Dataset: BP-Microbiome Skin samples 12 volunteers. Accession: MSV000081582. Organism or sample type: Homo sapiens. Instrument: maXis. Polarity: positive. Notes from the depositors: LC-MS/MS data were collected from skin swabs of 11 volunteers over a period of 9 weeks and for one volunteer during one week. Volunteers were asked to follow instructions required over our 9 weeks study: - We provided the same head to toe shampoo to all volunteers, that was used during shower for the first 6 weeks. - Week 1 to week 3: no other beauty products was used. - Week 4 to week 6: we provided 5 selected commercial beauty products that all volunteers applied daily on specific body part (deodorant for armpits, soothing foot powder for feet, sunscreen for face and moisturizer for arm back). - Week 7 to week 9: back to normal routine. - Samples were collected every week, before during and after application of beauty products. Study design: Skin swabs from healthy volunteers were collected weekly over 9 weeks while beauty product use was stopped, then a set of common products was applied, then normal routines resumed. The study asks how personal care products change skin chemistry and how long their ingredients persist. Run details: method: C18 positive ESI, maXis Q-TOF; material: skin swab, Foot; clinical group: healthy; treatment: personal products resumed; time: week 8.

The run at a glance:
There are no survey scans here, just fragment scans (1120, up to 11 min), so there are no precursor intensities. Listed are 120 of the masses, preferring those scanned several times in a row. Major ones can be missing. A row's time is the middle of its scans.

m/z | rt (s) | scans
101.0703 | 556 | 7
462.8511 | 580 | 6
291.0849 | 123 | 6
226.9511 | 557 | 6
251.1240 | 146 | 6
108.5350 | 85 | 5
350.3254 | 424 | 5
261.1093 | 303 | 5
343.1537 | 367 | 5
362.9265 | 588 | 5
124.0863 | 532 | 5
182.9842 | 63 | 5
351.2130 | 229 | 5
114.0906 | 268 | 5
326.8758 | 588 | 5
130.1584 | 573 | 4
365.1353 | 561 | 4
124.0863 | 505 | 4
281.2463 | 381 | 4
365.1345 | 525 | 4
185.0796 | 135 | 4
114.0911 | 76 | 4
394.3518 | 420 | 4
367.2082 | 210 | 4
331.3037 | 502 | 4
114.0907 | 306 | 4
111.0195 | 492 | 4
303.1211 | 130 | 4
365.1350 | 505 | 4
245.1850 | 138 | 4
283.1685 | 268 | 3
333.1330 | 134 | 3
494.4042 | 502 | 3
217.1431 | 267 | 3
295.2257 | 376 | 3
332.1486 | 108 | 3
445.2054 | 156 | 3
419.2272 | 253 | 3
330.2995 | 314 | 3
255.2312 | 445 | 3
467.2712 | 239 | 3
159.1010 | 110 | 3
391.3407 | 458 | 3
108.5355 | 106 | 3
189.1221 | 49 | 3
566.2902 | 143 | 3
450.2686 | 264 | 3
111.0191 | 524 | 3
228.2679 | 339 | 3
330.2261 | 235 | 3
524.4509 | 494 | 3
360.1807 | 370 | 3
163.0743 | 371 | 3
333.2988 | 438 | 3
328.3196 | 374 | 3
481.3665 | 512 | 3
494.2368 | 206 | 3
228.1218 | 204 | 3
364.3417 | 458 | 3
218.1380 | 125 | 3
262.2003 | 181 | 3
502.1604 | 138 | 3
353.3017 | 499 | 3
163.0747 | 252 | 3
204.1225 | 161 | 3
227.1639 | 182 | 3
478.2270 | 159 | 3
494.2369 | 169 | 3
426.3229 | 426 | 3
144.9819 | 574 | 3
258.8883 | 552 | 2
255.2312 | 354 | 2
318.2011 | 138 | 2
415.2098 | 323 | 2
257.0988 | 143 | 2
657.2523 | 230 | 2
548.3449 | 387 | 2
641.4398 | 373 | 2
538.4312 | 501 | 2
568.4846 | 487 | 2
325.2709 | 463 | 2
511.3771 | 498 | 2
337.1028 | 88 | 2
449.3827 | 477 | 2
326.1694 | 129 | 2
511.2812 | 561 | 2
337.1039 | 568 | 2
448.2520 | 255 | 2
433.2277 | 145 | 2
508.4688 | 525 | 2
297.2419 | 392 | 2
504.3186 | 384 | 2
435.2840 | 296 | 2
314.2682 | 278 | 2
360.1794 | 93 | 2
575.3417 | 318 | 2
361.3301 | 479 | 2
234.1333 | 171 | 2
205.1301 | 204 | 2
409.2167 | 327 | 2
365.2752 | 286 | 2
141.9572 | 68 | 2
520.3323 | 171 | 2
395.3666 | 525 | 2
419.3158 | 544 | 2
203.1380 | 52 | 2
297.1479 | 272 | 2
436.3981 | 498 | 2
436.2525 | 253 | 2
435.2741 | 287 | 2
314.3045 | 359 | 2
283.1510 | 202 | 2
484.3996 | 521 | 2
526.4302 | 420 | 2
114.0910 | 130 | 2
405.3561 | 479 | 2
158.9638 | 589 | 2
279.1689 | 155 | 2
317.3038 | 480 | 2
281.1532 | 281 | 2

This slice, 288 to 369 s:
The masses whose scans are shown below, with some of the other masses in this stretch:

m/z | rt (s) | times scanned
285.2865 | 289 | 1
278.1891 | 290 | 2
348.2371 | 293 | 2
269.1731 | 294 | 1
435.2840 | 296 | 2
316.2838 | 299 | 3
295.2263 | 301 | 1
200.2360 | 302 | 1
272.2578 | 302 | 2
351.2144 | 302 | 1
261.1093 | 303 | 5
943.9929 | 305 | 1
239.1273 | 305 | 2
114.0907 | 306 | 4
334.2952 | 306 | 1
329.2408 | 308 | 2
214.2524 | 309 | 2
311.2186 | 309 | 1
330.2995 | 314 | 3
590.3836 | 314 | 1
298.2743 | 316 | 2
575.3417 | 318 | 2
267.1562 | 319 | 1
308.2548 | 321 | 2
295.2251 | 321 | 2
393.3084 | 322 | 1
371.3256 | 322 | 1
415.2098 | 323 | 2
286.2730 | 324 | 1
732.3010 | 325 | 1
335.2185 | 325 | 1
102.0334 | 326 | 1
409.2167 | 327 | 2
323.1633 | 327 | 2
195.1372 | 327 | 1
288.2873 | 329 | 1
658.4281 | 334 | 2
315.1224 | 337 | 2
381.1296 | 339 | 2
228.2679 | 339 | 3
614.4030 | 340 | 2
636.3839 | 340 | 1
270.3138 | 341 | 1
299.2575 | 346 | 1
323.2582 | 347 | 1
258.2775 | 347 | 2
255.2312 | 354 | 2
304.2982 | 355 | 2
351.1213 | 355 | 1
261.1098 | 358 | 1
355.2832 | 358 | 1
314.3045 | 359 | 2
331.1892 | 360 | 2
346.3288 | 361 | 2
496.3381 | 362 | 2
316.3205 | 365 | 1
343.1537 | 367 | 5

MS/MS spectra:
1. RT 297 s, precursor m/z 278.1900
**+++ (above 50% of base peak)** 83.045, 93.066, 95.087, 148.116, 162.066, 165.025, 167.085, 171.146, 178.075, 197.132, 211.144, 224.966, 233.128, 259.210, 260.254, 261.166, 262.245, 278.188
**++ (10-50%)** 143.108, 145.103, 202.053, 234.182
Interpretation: Best ion formula, uncertain: C20H24N+. A better scan would help confirm this. Some main peaks are unassigned, so the spectrum may be mixed.

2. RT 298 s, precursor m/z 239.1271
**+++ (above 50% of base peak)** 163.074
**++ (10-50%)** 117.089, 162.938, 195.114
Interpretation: Likely formula C13H18O4 ([M+H]+, ion C13H19O4+). (p = 0.87). Class: Benzene and substituted derivatives. A better scan would help confirm this.
Peak formulas, by exact mass: 163.074: C10H11O2+ (C3H8O2 lost)
Ranked candidates for C13H18O4 [M+H]+: 1-(2-hydroxypropoxy)propan-2-yl benzoate, CC(O)COCC(C)OC(=O)c1ccccc1 0.29 | 3-(3-hydroxypropoxy)propyl benzoate, O=C(OCCCOCCCO)c1ccccc1 0.10 | 2-(2-hydroxypropoxy)propyl benzoate, CC(O)COC(C)COC(=O)c1ccccc1 0.05 | 1-(1-hydroxypropan-2-yloxy)propan-2-yl benzoate, CC(CO)OCC(C)OC(=O)c1ccccc1 0.05 | 2-(1-hydroxypropan-2-yloxy)propyl benzoate, CC(CO)OC(C)COC(=O)c1ccccc1 0.03 | other 0.48

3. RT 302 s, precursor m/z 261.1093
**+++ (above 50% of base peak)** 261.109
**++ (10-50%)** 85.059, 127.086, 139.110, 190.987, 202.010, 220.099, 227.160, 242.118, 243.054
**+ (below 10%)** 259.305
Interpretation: Comes out with scan 2, and together they fit one molecule, C13H18O4, as [M+H]+ there and [M+Na]+ here. The ion is then C13H18NaO4+.

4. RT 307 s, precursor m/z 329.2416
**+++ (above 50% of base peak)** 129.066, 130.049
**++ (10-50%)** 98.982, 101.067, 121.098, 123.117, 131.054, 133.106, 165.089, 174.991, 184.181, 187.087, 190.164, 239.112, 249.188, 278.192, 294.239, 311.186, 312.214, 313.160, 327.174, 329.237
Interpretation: Composition C17H33N2O4+; not identified further. A better scan would help confirm this.

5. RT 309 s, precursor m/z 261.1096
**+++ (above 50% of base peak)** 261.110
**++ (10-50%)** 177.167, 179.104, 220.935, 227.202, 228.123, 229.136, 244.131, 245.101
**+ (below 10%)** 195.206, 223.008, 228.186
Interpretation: Appears at about the same time as scan 2, and together they fit one molecule, C13H18O4, as [M+H]+ there and [M+Na]+ here. The ion is then C13H18NaO4+.

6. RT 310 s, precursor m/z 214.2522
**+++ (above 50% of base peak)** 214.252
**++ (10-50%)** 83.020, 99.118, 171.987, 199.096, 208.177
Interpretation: Best ion formula, uncertain: C14H32N+.

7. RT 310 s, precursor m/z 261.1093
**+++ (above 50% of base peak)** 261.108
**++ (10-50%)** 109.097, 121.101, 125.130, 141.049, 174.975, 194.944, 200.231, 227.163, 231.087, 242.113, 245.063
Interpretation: This mass peaks at the same time as that of scan 2, and together they fit one molecule, C13H18O4, as [M+H]+ there and [M+Na]+ here. That would make the ion C13H18NaO4+.

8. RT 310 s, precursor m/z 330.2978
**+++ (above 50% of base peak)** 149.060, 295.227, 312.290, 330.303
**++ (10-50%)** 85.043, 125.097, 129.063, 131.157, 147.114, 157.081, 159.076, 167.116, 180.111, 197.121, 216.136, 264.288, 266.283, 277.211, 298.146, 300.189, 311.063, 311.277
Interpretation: Best ion formula, uncertain: C19H40NO3+. A better scan would help confirm this. Some main peaks are unassigned, so the spectrum may be mixed.

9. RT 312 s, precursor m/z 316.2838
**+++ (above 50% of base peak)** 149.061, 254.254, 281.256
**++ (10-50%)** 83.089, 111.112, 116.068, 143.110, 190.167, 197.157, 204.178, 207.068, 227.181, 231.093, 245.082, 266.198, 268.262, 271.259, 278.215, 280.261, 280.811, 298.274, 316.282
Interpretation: Best ion formula, uncertain: C18H38NO3+. Some main peaks are unassigned, so the spectrum may be mixed.

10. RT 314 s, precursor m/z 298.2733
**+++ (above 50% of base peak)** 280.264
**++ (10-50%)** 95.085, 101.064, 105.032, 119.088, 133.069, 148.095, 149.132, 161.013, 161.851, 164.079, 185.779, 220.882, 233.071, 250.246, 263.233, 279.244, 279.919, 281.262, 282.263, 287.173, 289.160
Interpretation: Composition C18H36NO2+; not identified further. Some main peaks are unassigned, so the spectrum may be mixed.

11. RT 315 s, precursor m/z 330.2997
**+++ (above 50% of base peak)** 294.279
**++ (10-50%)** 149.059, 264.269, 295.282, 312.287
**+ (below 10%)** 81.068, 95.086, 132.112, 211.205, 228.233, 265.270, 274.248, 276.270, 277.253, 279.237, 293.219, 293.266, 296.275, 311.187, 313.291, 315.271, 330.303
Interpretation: Likely formula C19H39NO3 ([M+H]+, ion C19H40NO3+). (p = 0.89).
Peak formulas, by exact mass: 95.086: C7H11+ | 211.205: C14H27O+ (C5H13NO2 lost) | 228.233: C14H30NO+ (C5H10O2 lost) | 264.269: C18H34N+ | 276.270: C19H34N+ (3 H2O lost) | 277.253: C19H33O+ (2 H2O + NH3 lost) | 294.279: C19H36NO+ (2 H2O lost) | 312.287: C19H38NO2+ (H2O lost) | 330.303: precursor

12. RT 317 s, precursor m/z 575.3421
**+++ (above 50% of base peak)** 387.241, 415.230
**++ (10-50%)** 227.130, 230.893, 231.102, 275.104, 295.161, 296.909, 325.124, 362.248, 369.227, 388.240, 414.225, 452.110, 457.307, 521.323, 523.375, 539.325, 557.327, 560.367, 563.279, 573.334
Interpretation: Composition C29H51O11+; not identified further. A better scan would help confirm this. Some main peaks are unassigned, so the spectrum may be mixed.

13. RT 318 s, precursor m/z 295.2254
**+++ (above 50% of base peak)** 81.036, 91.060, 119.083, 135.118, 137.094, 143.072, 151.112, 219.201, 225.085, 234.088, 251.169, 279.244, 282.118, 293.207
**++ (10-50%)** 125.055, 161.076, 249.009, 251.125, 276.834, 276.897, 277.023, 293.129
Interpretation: Best ion formula, uncertain: C18H31O3+. A better scan would help confirm this. Some main peaks are unassigned, so the spectrum may be mixed.

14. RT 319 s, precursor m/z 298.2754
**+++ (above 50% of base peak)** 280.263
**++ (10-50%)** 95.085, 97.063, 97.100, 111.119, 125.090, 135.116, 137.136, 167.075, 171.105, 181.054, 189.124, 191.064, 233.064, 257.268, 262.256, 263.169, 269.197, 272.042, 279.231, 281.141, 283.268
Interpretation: Best ion formula, uncertain: C18H36NO2+. Some main peaks are unassigned, so the spectrum may be mixed.

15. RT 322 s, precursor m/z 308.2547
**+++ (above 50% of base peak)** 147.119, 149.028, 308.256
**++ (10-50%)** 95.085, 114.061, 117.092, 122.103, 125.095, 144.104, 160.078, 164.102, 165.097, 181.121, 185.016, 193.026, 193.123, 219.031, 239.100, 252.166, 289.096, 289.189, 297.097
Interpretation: Composition C17H35NNaO2+; not identified further. Another ion of the same compound would help confirm this. Some main peaks are unassigned, so the spectrum may be mixed.

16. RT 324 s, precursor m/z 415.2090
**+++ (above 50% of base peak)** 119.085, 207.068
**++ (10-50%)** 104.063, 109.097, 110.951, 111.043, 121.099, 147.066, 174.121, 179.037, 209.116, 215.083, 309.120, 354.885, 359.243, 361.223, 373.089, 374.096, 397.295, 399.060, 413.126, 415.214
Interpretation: Best ion formula, uncertain: C24H31O6+. A better scan would help confirm this. Some main peaks are unassigned, so the spectrum may be mixed.

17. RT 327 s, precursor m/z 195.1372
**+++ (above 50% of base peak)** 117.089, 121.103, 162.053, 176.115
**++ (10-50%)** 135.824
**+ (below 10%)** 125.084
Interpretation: Best ion formula, uncertain: C12H19O2+. Another ion of the same compound would help confirm this.

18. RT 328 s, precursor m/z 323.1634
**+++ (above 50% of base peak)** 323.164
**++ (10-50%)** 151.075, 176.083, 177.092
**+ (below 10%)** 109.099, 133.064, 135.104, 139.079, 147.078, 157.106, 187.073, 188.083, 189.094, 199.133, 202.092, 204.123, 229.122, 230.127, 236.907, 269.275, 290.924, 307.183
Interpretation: Composition C21H23O3+; not identified further. A better scan would help confirm this.

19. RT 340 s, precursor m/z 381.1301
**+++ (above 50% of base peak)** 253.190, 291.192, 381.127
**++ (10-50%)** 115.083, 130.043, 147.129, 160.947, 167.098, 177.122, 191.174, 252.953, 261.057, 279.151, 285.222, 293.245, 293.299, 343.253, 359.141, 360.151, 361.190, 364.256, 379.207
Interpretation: Best ion formula, uncertain: C20H22NaO6+. Another ion of the same compound would help confirm this. Some main peaks are unassigned, so the spectrum may be mixed.

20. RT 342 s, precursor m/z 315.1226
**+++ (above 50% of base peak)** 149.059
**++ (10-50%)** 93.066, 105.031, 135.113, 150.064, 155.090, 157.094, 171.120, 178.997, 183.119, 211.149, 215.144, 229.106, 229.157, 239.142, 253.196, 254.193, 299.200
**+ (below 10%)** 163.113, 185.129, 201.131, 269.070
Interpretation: Best ion formula, uncertain: C18H19O5+.

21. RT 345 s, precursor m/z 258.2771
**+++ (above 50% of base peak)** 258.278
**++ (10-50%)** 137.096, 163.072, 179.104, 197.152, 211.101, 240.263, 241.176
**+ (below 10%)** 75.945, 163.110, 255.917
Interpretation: Composition C16H36NO+; not identified further. A better scan would help confirm this.

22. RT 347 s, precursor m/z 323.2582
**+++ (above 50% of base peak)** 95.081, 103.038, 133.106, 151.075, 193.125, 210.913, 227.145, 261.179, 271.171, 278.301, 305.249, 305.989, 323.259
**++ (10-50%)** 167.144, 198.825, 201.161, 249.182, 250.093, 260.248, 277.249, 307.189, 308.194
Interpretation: Best ion formula, uncertain: C20H35O3+. Some main peaks are unassigned, so the spectrum may be mixed.

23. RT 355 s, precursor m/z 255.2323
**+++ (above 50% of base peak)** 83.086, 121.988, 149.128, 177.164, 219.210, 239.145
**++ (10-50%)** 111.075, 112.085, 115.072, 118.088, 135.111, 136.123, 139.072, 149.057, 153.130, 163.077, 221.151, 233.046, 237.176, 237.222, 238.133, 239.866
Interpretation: Best ion formula, uncertain: C16H31O2+. Some main peaks are unassigned, so the spectrum may be mixed.

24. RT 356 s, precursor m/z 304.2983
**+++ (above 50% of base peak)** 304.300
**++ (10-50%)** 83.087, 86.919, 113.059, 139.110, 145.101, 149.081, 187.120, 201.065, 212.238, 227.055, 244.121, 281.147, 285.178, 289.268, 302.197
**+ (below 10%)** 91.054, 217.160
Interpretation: Composition C21H38N+; not identified further. A better scan would help confirm this. Some main peaks are unassigned, so the spectrum may be mixed.

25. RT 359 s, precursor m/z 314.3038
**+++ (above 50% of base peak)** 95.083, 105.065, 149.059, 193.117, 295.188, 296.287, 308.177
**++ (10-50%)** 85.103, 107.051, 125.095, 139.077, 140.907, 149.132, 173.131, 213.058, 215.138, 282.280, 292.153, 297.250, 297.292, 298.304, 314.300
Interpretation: Composition C19H40NO2+; not identified further. A better scan would help confirm this. Some main peaks are unassigned, so the spectrum may be mixed.

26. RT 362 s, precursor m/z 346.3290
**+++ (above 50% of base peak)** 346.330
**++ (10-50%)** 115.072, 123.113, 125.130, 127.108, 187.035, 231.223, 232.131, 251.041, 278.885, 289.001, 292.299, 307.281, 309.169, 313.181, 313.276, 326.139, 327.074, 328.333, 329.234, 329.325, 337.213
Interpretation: Best ion formula, uncertain: C20H44NO3+. A better scan would help confirm this. Some main peaks are unassigned, so the spectrum may be mixed.

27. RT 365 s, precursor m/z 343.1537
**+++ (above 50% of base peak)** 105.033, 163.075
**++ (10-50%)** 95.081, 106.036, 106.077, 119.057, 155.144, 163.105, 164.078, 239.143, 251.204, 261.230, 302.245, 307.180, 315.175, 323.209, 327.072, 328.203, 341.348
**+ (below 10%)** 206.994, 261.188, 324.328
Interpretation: Tentatively Di(propylene glycol) dibenzoate, CC(COCC(C)OC(=O)c1ccccc1)OC(=O)c1ccccc1 or a related isomer (C20H22O5, [M+H]+).

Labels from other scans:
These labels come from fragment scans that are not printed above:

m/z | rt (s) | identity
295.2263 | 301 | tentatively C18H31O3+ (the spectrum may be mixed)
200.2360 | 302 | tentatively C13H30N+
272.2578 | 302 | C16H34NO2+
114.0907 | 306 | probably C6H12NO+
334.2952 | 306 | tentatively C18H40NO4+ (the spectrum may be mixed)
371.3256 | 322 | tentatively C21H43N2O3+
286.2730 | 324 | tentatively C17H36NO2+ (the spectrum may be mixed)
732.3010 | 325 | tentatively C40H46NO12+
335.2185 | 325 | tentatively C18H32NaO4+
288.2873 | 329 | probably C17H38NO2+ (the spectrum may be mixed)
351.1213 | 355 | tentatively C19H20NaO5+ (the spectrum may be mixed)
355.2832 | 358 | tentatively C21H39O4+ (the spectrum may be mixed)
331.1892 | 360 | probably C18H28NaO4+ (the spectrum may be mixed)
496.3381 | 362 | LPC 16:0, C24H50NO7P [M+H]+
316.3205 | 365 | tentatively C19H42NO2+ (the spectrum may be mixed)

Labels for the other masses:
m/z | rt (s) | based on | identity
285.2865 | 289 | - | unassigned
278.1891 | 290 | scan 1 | tentatively C20H24N+ (the spectrum may be mixed)
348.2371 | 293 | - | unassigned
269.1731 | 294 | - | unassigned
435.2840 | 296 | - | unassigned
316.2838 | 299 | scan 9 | tentatively C18H38NO3+ (the spectrum may be mixed)
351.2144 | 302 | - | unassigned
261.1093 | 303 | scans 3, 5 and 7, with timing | probably [M+Na]+ of the molecule that gives 239.1273 (C13H18O4)
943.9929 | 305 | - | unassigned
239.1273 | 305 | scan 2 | probably C13H18O4 [M+H]+
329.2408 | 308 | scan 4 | probably C17H33N2O4+
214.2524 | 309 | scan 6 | tentatively C14H32N+
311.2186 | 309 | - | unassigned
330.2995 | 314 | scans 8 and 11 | probably C19H39NO3 [M+H]+
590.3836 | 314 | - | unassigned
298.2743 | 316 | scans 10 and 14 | probably C18H36NO2+ (the spectrum may be mixed)
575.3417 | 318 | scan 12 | probably C29H51O11+ (the spectrum may be mixed)
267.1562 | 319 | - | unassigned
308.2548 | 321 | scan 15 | probably C17H35NNaO2+ (the spectrum may be mixed)
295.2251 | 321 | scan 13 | tentatively C18H31O3+ (the spectrum may be mixed)
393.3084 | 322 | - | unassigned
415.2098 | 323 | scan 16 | tentatively C24H31O6+ (the spectrum may be mixed)
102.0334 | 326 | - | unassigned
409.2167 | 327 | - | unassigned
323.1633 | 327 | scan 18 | probably C21H23O3+
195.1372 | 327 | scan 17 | tentatively C12H19O2+
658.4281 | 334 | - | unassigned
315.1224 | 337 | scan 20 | tentatively C18H19O5+
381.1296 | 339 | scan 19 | tentatively C20H22NaO6+ (the spectrum may be mixed)
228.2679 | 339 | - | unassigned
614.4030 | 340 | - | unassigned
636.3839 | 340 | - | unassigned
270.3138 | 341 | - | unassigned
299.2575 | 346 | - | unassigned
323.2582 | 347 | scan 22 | tentatively C20H35O3+ (the spectrum may be mixed)
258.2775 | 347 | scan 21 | probably C16H36NO+
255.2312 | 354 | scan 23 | tentatively C16H31O2+ (the spectrum may be mixed)
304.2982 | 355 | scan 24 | probably C21H38N+ (the spectrum may be mixed)
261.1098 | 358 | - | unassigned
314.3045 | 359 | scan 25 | probably C19H40NO2+ (the spectrum may be mixed)
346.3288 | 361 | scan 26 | tentatively C20H44NO3+ (the spectrum may be mixed)
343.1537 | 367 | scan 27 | tentatively Di(propylene glycol) dibenzoate or an isomer, C20H22O5 [M+H]+, usually a lab contaminant

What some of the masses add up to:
- At 305 s, 2 masses probably come from one molecule, C13H18O4: 239.1273 [M+H]+ and 261.1093 [M+Na]+.